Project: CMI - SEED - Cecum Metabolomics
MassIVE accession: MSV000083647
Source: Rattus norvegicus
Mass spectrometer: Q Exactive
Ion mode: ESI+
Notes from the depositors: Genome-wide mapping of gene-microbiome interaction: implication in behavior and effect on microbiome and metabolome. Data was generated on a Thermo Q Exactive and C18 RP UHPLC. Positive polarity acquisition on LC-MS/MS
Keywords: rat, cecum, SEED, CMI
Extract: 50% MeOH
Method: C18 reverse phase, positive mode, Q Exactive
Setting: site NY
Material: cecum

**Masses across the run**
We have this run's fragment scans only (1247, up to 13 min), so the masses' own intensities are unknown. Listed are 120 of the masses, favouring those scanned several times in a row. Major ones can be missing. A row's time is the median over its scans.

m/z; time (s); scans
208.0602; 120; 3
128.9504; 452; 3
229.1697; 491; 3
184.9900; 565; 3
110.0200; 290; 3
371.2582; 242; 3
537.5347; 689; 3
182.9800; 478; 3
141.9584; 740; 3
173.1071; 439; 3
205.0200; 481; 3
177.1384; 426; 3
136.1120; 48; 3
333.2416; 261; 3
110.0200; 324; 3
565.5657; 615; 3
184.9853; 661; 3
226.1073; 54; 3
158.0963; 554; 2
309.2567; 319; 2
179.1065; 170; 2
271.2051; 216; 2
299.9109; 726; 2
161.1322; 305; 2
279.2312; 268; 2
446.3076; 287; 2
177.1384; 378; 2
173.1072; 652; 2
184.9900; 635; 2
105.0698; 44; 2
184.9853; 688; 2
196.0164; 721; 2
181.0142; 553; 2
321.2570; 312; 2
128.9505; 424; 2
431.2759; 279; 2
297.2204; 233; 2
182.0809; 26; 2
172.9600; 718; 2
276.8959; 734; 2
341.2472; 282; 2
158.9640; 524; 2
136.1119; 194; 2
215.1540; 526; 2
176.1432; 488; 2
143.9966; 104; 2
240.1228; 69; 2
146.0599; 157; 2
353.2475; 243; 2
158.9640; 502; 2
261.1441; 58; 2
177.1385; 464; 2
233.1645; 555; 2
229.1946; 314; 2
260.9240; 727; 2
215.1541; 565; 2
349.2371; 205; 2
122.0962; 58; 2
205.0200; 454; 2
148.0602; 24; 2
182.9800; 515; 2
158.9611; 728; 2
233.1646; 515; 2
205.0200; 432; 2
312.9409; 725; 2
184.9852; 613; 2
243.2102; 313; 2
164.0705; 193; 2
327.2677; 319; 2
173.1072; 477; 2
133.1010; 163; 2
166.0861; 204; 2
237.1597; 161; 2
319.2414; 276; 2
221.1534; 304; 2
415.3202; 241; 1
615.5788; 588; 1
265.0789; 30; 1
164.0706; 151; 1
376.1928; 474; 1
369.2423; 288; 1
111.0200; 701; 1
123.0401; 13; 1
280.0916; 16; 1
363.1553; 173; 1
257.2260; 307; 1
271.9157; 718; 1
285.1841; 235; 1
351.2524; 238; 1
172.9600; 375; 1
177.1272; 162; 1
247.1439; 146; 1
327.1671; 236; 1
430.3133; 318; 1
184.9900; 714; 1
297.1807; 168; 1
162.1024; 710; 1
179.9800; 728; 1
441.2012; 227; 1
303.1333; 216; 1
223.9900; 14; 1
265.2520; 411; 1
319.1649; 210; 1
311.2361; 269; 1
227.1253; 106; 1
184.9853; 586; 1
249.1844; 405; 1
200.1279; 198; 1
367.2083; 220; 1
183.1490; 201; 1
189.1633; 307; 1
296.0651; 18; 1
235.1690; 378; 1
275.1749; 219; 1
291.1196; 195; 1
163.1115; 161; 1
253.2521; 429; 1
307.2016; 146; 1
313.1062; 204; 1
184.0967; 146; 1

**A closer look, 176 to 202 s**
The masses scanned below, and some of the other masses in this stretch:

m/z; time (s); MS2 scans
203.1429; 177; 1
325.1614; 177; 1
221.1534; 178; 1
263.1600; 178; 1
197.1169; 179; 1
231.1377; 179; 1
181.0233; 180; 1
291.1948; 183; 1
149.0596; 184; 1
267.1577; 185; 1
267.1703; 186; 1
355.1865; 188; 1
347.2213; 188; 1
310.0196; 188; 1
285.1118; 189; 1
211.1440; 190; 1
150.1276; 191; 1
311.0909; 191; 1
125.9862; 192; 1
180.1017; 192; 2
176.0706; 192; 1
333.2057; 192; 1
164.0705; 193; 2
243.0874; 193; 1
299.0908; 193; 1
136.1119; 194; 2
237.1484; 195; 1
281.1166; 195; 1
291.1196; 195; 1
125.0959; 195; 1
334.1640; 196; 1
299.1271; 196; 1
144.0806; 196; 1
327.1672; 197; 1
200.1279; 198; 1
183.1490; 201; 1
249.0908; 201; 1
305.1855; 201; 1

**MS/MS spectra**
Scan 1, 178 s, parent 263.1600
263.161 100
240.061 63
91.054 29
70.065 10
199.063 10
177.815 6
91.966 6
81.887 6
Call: Fragments with one fitting formula: 70.065 C4H8N+. Commonly read as 70.065 (proline immonium), though other structures fit.

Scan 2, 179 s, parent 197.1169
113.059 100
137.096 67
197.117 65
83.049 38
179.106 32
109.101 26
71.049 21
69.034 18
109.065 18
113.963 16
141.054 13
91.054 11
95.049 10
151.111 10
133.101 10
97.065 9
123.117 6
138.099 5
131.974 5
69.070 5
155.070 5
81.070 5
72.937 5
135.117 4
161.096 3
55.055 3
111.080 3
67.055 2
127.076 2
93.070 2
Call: The ion is C11H17O3+.
Peaks:
- 69.034 C4H5O+
- 69.070 C5H9+
- 71.049 C4H7O+
- 81.070 C6H9+
- 83.049 C5H7O+
- 91.054 C7H7+
- 95.049 C6H7O+
- 97.065 C6H9O+
- 109.065 C7H9O+ (C4H8O2 lost)
- 109.101 C8H13+ (C3H4O3 lost)
- 113.059 C6H9O2+ (C5H8O lost)
- 123.117 C9H15+ (C2H2O3 lost)
- 133.101 C10H13+ (CH2O2 + H2O lost)
- 135.117 C10H15+ (CH2O3 lost)
- 137.096 C9H13O+ (C2H4O2 lost)
- 141.054 C7H9O3+ (C4H8 lost)
- 151.111 C10H15O+ (CH2O2 lost)
- 155.070 C8H11O3+ (C3H6 lost)
- 179.106 C11H15O2+ (H2O lost)
- 197.117 C11H17O3+ (precursor)

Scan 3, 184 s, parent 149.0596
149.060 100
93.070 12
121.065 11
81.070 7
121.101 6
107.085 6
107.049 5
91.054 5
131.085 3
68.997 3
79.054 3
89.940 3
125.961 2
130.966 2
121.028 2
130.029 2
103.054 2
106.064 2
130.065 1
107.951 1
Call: The ion is C9H9O2+.
Peaks:
- 68.997 C3HO2+ (C6H8 lost)
- 79.054 C6H7+ (C3H2O2 lost)
- 91.054 C7H7+ (C2H2O2 lost)
- 93.070 C7H9+ (C2O2 lost)
- 103.054 C8H7+ (CH2O2 lost)
- 107.049 C7H7O+ (C2H2O lost)
- 121.028 C7H5O2+ (C2H4 lost)
- 121.065 C8H9O+ (CO lost)
- 149.060 C9H9O2+ (precursor)

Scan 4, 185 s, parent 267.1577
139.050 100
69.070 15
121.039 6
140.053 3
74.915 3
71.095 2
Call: Fragments with one fitting formula: 69.070 C5H9+.

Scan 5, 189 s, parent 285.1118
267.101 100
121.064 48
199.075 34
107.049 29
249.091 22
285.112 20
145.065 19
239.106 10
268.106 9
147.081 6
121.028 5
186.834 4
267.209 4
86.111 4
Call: C17H17O4+; most likely C17H16O4 as [M+H]+. No structure assigned.
Peaks:
- 107.049 C7H7O+
- 121.028 C7H5O2+
- 121.064 C8H9O+
- 145.065 C10H9O+
- 147.081 C10H11O+
- 199.075 C13H11O2+ (C4H6O2 lost)
- 239.106 C16H15O2+ (CH2O2 lost)
- 249.091 C17H13O2+ (2 H2O lost)
- 267.101 C17H15O3+ (H2O lost)
- 285.112 C17H17O4+ (precursor)

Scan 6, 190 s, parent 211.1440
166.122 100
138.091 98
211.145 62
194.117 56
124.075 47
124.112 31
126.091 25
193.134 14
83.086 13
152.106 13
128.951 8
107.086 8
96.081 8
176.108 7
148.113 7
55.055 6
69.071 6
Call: The ion is C11H19N2O2+.
Peaks:
- 55.055 C4H7+
- 83.086 C6H11+
- 96.081 C6H10N+
- 107.086 C8H11+
- 124.075 C7H10NO+ (C4H9NO lost)
- 124.112 C8H14N+ (C3H5NO2 lost)
- 126.091 C7H12NO+ (C4H7NO lost)
- 138.091 C8H12NO+ (C3H7NO lost)
- 148.113 C10H14N+ (CH5NO2 lost)
- 152.106 C9H14NO+ (C2H5NO lost)
- 166.122 C10H16NO+ (CH3NO lost)
- 193.134 C11H17N2O+ (H2O lost)
- 194.117 C11H16NO2+ (NH3 lost)
- 211.145 C11H19N2O2+ (precursor)

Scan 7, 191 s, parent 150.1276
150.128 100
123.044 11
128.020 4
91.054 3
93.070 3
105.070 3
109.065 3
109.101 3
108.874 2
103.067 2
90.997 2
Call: Best ion formula, uncertain: C10H16N+.

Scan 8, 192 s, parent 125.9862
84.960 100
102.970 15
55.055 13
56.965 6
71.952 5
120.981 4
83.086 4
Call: Probably not a sample metabolite as such: calcium adduct ion, CaC3H4NO2+.

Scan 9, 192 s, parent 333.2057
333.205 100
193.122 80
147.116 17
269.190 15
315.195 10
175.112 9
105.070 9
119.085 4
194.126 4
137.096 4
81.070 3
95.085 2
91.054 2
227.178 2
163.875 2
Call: The ion is C20H29O4+.
Peaks:
- 105.070 C8H9+
- 119.085 C9H11+
- 137.096 C9H13O+
- 147.116 C11H15+
- 175.112 C12H15O+
- 193.122 C12H17O2+
- 269.190 C19H25O+ (CH2O2 + H2O lost)
- 315.195 C20H27O3+ (H2O lost)
- 333.205 C20H29O4+ (precursor)

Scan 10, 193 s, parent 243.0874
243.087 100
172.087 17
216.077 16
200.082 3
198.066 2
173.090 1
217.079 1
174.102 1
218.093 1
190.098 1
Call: Level 2: lumichrome | C12H10N4O2 | [M+H]+ | Cc1cc2nc3[nH]c(=O)[nH]c(=O)c3nc2cc1C.
Peaks:
- 172.087 C10H10N3+ (C2HNO2 lost)
- 198.066 C11H8N3O+ (CH3NO lost)
- 200.082 C11H10N3O+ (HNCO lost)
- 216.077 C11H10N3O2+ (HCN lost)
- 243.087 C12H11N4O2+ (precursor)

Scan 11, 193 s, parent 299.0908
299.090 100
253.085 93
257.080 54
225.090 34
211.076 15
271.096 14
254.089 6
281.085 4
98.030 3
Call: The ion is C17H15O5+.
Peaks:
- 211.076 C14H11O2+ (C3H4O3 lost)
- 225.090 C15H13O2+ (C2H2O3 lost)
- 253.085 C16H13O3+ (CH2O2 lost)
- 257.080 C15H13O4+ (C2H2O lost)
- 271.096 C16H15O4+ (CO lost)
- 299.090 C17H15O5+ (precursor)

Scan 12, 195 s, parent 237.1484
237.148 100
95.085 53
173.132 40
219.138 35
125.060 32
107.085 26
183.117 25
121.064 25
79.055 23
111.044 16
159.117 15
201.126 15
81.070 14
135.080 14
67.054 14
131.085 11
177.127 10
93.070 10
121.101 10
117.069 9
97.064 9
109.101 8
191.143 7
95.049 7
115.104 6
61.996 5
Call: The ion is C14H21O3+.
Peaks:
- 67.054 C5H7+
- 79.055 C6H7+
- 81.070 C6H9+
- 93.070 C7H9+
- 95.049 C6H7O+
- 95.085 C7H11+
- 97.064 C6H9O+
- 107.085 C8H11+
- 109.101 C8H13+
- 111.044 C6H7O2+
- 117.069 C9H9+
- 121.064 C8H9O+
- 121.101 C9H13+
- 125.060 C7H9O2+
- 131.085 C10H11+
- 135.080 C9H11O+
- 159.117 C12H15+ (C2H6O3 lost)
- 173.132 C13H17+ (CH2O2 + H2O lost)
- 177.127 C12H17O+ (C2H4O2 lost)
- 183.117 C14H15+ (3 H2O lost)
- 191.143 C13H19O+ (CH2O2 lost)
- 201.126 C14H17O+ (2 H2O lost)
- 219.138 C14H19O2+ (H2O lost)
- 237.148 C14H21O3+ (precursor)

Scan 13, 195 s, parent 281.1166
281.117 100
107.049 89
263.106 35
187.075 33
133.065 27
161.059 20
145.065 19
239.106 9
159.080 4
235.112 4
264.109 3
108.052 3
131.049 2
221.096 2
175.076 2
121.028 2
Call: The ion is C18H17O3+.
Peaks:
- 107.049 C7H7O+
- 133.065 C9H9O+
- 145.065 C10H9O+
- 159.080 C11H11O+
- 161.059 C10H9O2+
- 187.075 C12H11O2+ (C6H6O lost)
- 235.112 C17H15O+ (CH2O2 lost)
- 239.106 C16H15O2+ (C2H2O lost)
- 263.106 C18H15O2+ (H2O lost)
- 281.117 C18H17O3+ (precursor)

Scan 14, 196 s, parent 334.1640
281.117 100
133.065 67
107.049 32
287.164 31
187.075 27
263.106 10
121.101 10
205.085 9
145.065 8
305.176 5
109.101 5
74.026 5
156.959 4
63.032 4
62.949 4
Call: The ion is C18H24NO5+.
Peaks:
- 107.049 C7H7O+
- 109.101 C8H13+
- 121.101 C9H13+
- 133.065 C9H9O+
- 145.065 C10H9O+
- 187.075 C12H11O2+
- 205.085 C12H13O3+
- 263.106 C18H15O2+
- 281.117 C18H17O3+ (2 H2O + NH3 lost)

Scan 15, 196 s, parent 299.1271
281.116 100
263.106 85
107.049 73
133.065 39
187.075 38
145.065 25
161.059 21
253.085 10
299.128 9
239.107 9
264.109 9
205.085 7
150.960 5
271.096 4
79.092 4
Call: Enterolactone, C18H18O4, [M+H]+, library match (level 2). SMILES O=C1OCC(Cc2cccc(O)c2)C1Cc1cccc(O)c1. Compound class: Lignans, neolignans and related compounds > Furanoid lignans.
Peaks:
- 107.049 C7H7O+ (piece *Cc1cccc(O)c1)
- 133.065 C9H9O+
- 145.065 C10H9O+
- 161.059 C10H9O2+
- 187.075 C12H11O2+
- 205.085 C12H13O3+ (C6H6O lost)
- 239.107 C16H15O2+ (C2H4O2 lost)
- 263.106 C18H15O2+ (2 H2O lost)
- 281.116 C18H17O3+ (H2O lost)
- 299.128 C18H19O4+ (precursor)

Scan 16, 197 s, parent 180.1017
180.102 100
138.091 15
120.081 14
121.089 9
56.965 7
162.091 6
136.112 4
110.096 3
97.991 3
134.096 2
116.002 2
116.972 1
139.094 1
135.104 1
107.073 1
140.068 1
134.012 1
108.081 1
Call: The ion is C10H14NO2+.
Peaks:
- 110.096 C7H12N+ (C3H2O2 lost)
- 120.081 C8H10N+ (C2H4O2 lost)
- 121.089 C8H11N+•
- 134.096 C9H12N+ (CH2O2 lost)
- 136.112 C9H14N+ (CO2 lost)
- 138.091 C8H12NO+ (C2H2O lost)
- 162.091 C10H12NO+ (H2O lost)
- 180.102 C10H14NO2+ (precursor)

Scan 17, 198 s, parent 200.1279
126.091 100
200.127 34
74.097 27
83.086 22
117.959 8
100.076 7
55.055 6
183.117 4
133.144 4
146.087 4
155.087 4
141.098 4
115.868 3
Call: The ion is C10H18NO3+.
Peaks:
- 55.055 C4H7+
- 74.097 C4H12N+
- 83.086 C6H11+
- 100.076 C5H10NO+
- 126.091 C7H12NO+ (C3H6O2 lost)
- 200.127 C10H18NO3+ (precursor)

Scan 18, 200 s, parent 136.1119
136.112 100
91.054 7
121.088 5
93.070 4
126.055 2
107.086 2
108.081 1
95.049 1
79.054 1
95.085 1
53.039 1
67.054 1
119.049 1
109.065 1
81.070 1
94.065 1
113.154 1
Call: The ion is C9H14N+.
Peaks:
- 53.039 C4H5+ (C5H9N lost)
- 67.054 C5H7+ (C4H7N lost)
- 79.054 C6H7+ (C3H7N lost)
- 81.070 C6H9+ (C3H5N lost)
- 91.054 C7H7+ (C2H7N lost)
- 93.070 C7H9+ (C2H5N lost)
- 94.065 C6H8N+ (C3H6 lost)
- 95.085 C7H11+ (C2H3N lost)
- 107.086 C8H11+ (CH3N lost)
- 108.081 C7H10N+ (C2H4 lost)
- 121.088 C8H11N+•
- 136.112 C9H14N+ (precursor)

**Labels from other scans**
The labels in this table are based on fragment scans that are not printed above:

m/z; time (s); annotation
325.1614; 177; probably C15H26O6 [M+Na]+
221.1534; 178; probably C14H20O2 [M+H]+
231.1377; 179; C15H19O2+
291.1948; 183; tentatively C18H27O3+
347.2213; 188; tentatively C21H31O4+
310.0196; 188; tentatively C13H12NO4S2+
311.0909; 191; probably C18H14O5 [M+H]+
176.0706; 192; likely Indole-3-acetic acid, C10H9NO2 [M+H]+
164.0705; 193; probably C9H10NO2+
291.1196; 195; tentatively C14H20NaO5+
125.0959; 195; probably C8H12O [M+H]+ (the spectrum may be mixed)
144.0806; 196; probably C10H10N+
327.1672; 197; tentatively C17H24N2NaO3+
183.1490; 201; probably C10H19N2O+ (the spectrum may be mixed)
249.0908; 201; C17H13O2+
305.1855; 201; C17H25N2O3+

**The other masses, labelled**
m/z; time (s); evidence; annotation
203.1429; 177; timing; probably [M+H-H2O]+ of the molecule that gives 221.1534 (C14H20O2)
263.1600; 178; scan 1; unlabelled
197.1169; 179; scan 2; C11H17O3+
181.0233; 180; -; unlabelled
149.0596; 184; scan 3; C9H9O2+
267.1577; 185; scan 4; unlabelled
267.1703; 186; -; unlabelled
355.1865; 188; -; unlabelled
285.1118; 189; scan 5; probably C17H16O4 [M+H]+
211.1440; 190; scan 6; C11H19N2O2+
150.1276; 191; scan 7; tentatively C10H16N+
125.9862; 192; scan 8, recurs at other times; probably a calcium adduct ion (perhaps background, or a peak's tail)
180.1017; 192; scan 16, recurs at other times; C10H14NO2+ (perhaps background, or a peak's tail)
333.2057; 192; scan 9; C20H29O4+
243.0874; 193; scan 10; putatively lumichrome, C12H10N4O2 [M+H]+
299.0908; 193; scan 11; C17H15O5+
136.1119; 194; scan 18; C9H14N+
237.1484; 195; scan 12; C14H21O3+
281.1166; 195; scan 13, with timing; probably [M+H-H2O]+ of the molecule that gives 299.1271 (putatively Enterolactone)
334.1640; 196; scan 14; C18H24NO5+
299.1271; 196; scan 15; putatively Enterolactone, C18H18O4 [M+H]+
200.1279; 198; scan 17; C10H18NO3+

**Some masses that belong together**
- At 178 s, 2 masses probably come from one molecule, C14H20O2: 221.1534 [M+H]+ and 203.1429 [M+H-H2O]+.
- At 196 s, 2 masses probably come from one molecule, putatively Enterolactone (C18H18O4): 299.1271 [M+H]+ and 281.1166 [M+H-H2O]+.